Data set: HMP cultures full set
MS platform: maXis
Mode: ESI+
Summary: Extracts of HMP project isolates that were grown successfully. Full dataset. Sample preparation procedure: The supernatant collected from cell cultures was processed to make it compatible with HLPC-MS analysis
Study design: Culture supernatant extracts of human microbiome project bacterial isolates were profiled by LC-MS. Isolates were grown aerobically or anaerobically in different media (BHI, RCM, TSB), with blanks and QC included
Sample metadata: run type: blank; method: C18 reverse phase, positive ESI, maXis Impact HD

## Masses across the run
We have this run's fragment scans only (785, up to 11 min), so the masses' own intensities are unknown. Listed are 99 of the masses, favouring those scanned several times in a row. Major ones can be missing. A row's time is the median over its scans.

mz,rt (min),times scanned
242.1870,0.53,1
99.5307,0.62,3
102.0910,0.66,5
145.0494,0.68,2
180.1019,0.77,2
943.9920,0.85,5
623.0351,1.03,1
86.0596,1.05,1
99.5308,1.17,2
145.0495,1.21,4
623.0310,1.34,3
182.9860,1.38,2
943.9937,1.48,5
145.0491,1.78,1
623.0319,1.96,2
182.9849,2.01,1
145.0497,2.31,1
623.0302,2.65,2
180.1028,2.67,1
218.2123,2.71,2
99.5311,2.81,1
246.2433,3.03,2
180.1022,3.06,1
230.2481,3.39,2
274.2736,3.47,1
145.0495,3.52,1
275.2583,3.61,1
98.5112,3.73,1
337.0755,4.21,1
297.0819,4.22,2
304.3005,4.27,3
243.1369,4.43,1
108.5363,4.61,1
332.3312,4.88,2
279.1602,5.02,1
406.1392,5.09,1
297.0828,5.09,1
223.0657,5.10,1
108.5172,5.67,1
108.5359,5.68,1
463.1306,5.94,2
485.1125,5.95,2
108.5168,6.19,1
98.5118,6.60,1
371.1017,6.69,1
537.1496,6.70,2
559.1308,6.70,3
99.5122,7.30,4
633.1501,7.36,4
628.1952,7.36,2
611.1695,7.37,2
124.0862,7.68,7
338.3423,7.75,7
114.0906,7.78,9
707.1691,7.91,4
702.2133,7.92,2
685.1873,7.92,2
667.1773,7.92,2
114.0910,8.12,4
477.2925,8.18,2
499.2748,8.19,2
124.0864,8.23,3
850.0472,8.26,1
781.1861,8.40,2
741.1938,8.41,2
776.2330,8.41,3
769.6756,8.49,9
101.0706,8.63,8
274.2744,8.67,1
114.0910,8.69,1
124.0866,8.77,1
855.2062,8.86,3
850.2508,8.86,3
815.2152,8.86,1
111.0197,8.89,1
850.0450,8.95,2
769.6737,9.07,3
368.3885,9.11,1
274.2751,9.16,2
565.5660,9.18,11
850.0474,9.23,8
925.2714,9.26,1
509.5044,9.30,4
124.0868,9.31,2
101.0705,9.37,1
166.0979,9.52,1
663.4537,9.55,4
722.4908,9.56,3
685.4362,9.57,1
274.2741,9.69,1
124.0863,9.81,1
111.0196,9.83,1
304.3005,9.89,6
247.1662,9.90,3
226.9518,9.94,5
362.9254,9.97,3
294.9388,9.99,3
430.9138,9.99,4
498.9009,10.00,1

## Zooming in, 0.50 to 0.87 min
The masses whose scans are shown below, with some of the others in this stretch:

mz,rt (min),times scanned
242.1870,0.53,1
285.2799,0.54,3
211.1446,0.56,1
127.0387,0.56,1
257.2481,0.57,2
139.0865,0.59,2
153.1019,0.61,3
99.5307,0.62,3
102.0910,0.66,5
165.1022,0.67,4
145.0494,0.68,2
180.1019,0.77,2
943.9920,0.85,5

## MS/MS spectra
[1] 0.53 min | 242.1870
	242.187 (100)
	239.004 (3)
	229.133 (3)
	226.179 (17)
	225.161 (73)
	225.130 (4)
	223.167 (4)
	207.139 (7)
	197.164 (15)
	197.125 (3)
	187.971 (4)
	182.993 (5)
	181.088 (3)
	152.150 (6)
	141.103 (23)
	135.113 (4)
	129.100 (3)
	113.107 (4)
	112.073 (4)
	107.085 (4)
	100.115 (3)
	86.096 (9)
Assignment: Likely formula C12H23N3O2 ([M+H]+, ion C12H24N3O2+).

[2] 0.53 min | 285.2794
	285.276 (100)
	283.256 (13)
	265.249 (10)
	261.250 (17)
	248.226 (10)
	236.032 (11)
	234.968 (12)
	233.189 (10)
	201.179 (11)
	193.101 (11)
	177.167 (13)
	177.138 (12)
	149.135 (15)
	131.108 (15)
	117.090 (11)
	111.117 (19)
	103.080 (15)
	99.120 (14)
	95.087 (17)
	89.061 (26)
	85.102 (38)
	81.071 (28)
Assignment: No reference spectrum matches. No confident formula. Low-mass fragments fit 111.117 C8H15+, 89.061 C4H9O2+, 85.102 C6H13+, 81.071 C6H9+. Possible markers: 89.061 (polyethylene glycol unit).

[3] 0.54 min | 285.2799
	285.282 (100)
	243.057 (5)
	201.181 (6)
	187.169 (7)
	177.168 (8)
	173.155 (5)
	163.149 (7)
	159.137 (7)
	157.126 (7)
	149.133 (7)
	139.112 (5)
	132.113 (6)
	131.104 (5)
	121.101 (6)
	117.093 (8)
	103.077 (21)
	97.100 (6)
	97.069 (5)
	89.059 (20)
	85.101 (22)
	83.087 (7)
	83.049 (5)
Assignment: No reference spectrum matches. No confident formula. Low-mass fragments fit 89.059 C4H9O2+, 85.101 C6H13+. Possible markers: 89.059 (polyethylene glycol unit).

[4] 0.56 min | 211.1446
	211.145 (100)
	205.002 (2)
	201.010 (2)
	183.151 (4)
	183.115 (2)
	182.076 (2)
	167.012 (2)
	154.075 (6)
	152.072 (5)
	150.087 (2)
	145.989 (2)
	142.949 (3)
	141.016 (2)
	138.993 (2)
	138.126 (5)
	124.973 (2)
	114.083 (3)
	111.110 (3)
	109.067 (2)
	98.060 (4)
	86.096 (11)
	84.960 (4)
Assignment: Tentative composition C11H19N2O2+.

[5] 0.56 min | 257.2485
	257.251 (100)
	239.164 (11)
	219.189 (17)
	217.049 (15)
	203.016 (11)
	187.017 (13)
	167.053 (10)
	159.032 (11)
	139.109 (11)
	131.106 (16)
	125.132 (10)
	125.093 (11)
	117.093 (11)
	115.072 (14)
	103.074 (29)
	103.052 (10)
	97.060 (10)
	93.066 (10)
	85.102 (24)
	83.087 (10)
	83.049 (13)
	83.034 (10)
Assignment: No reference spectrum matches. No confident formula. Low-mass fragments fit 125.132 C9H17+, 85.102 C6H13+.

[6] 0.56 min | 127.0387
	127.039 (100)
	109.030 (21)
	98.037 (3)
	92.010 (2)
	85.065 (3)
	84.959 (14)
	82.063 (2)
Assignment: Tentative composition C6H7O3+.

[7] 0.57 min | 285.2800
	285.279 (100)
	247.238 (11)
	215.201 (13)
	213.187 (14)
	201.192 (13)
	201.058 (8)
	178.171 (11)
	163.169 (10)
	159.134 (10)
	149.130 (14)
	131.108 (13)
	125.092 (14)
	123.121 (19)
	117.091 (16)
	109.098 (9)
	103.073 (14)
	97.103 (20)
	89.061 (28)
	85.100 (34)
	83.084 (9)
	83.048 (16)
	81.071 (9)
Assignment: Tentative composition C18H37O2+. A better scan would help confirm this.

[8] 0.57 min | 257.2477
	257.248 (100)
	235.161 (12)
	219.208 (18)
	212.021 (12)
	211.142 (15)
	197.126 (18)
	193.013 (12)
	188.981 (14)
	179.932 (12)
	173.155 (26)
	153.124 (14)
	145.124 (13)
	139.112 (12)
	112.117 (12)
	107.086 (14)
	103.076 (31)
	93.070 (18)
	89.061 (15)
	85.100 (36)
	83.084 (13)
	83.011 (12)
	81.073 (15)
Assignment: Ion formula C16H33O2+; adduct and structure open. Some main peaks are unassigned, so the spectrum may be mixed.

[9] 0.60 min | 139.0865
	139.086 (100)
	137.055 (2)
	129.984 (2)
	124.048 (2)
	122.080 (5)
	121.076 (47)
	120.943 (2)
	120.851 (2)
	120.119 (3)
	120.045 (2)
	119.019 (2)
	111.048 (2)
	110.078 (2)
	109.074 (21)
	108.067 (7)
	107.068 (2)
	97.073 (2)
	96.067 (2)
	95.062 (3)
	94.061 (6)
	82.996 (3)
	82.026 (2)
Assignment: Likely formula C7H10N2O ([M+H]+, ion C7H11N2O+). A better scan would help confirm this. (p = 0.90).
Peak formulas, by exact mass: 108.067 C6H8N2+• | 121.076 C7H9N2+ loss of H2O | 139.086 precursor

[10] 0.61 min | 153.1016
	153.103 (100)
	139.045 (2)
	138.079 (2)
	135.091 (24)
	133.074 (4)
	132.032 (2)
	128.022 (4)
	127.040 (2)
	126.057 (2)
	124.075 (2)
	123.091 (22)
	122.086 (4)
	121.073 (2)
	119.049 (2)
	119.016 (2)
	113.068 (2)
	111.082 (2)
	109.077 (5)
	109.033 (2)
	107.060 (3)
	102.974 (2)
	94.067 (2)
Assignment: Tentative composition C8H13N2O+. A better scan would help confirm this. (p = 0.89).
Peak formulas, by exact mass: 107.060 C6H7N2+ loss of C2H6O | 109.077 C6H9N2+ loss of C2H4O | 123.091 C7H11N2+ loss of CH2O | 124.075 C7H10NO+ loss of CH3N | 135.091 C8H11N2+ loss of H2O | 153.103 precursor
Ranked candidates for C8H12N2O [M+H]+: 0.06 CCc1cnc(CCO)cn1 (in silico) | 0.04 Cc1cc(N)c(CCO)cn1 (in silico) | 0.03 Cc1cnc(CCO)c(C)n1 (in silico) | 0.87 something else

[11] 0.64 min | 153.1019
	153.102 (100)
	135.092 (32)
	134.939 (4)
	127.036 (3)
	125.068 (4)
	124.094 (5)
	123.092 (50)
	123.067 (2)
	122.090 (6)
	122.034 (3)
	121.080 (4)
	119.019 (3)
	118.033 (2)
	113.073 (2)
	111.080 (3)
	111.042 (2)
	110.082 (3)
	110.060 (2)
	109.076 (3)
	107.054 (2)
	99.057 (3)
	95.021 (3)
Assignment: Ion formula C8H13N2O+; adduct and structure open. A better scan would help confirm this. (p = 0.93).
Peak formulas, by exact mass: 109.076 C6H9N2+ loss of C2H4O | 110.060 C6H8NO+ loss of C2H5N | 111.080 C7H11O+ loss of CH2N2 | 123.092 C7H11N2+ loss of CH2O | 135.092 C8H11N2+ loss of H2O | 153.102 precursor
Ranked candidates for C8H12N2O [M+H]+: 0.06 CCc1cnc(CCO)cn1 (in silico) | 0.04 Cc1cc(N)c(CCO)cn1 (in silico) | 0.03 Cc1cnc(CCO)c(C)n1 (in silico) | 0.87 something else

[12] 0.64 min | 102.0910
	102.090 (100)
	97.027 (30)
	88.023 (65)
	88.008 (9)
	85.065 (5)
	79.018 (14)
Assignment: Tentative composition C5H12NO+. A better scan would help confirm this. Some main peaks are unassigned, so the spectrum may be mixed.

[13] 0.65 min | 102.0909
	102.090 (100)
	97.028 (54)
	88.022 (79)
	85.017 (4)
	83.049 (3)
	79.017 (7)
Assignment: Tentative composition C5H12NO+. A better scan would help confirm this. Some main peaks are unassigned, so the spectrum may be mixed.

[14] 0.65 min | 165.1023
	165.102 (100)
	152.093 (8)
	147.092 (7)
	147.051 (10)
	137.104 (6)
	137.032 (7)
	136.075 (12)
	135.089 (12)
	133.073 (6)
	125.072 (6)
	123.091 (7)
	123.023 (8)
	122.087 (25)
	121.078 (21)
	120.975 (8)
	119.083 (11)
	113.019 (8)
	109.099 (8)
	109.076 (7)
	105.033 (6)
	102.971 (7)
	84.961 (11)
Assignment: Likely formula C9H12N2O ([M+H]+, ion C9H13N2O+).

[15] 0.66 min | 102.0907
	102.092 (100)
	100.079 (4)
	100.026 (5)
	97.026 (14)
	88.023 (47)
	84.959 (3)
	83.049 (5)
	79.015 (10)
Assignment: Tentative composition C5H12NO+. A better scan would help confirm this.

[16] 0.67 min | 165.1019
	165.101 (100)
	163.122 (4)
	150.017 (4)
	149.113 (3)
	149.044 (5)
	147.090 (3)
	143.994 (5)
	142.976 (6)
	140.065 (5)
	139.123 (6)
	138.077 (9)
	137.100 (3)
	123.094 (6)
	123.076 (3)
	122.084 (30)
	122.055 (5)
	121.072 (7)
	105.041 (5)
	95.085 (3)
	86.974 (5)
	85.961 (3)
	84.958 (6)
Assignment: Likely formula C9H12N2O ([M+H]+, ion C9H13N2O+).

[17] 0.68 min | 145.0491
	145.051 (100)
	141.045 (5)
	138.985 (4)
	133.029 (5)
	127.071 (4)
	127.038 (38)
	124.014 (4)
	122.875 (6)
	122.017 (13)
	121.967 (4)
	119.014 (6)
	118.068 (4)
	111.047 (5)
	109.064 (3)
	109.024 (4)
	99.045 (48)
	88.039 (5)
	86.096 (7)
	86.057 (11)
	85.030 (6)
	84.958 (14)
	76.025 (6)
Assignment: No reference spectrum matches. No confident formula. Losses from the precursor: H2O to 127.038. Low-mass fragments fit 99.045 C5H7O2+, 88.039 C3H6NO2+.

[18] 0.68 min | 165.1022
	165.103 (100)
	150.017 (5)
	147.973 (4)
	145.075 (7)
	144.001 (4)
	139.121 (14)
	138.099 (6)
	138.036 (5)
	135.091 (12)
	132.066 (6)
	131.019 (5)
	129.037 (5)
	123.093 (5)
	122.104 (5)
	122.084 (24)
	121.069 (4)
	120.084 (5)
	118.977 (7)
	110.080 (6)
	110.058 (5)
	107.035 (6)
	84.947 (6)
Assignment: Likely formula C9H12N2O ([M+H]+, ion C9H13N2O+).

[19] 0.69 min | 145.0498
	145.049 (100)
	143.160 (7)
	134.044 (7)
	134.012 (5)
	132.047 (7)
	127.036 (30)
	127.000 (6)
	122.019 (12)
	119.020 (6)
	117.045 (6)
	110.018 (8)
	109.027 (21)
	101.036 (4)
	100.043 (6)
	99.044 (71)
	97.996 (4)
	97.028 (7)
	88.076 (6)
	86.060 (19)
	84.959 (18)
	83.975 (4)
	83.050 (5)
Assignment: Ion formula C6H9O4+; adduct and structure open.

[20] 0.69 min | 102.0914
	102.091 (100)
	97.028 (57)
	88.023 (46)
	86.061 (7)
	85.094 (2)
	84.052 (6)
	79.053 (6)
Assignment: Tentative composition C5H12NO+. Some main peaks are unassigned, so the spectrum may be mixed.

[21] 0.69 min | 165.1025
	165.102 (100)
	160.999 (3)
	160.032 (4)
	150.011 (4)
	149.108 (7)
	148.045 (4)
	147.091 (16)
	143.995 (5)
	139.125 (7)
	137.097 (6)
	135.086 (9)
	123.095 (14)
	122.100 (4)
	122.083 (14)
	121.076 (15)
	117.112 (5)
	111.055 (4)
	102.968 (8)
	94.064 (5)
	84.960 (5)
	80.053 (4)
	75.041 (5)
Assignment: Likely formula C9H12N2O ([M+H]+, ion C9H13N2O+).

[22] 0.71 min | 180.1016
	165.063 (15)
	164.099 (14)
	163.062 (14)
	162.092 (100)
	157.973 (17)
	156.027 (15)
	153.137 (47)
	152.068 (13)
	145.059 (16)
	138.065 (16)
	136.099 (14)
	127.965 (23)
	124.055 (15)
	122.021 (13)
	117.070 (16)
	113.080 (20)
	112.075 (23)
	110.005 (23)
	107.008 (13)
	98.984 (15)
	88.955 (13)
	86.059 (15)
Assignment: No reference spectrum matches. No confident formula. Low-mass fragments fit 117.070 C9H9+, 86.059 C4H8NO+.

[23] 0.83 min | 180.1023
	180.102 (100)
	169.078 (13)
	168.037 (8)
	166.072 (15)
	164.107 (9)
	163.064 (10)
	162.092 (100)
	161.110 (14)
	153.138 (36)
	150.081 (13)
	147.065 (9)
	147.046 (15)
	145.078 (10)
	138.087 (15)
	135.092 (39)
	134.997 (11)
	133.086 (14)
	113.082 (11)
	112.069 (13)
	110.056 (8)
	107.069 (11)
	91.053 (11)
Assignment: Ion formula C10H14NO2+; adduct and structure open.

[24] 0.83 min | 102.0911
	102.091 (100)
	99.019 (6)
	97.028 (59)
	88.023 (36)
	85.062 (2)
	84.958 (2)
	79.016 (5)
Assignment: Tentative composition C5H12NO+. A better scan would help confirm this.

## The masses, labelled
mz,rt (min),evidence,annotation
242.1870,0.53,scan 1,probably C12H23N3O2 [M+H]+
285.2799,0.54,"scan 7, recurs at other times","tentatively C18H37O2+ (perhaps background, or a peak's tail)"
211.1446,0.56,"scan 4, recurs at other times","tentatively C11H19N2O2+ (perhaps background, or a peak's tail)"
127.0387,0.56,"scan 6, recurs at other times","tentatively C6H7O3+ (perhaps background, or a peak's tail)"
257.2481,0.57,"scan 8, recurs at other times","probably C16H33O2+ (the spectrum may be mixed) (perhaps background, or a peak's tail)"
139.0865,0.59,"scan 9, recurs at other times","probably C7H10N2O [M+H]+ (perhaps background, or a peak's tail)"
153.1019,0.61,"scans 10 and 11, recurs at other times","tentatively C8H13N2O+ (perhaps background, or a peak's tail)"
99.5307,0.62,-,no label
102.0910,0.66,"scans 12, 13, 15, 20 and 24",tentatively C5H12NO+ (the spectrum may be mixed)
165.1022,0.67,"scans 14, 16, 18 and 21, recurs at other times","probably C9H12N2O [M+H]+ (perhaps background, or a peak's tail)"
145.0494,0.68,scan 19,probably C6H9O4+
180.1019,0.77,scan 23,probably C10H14NO2+
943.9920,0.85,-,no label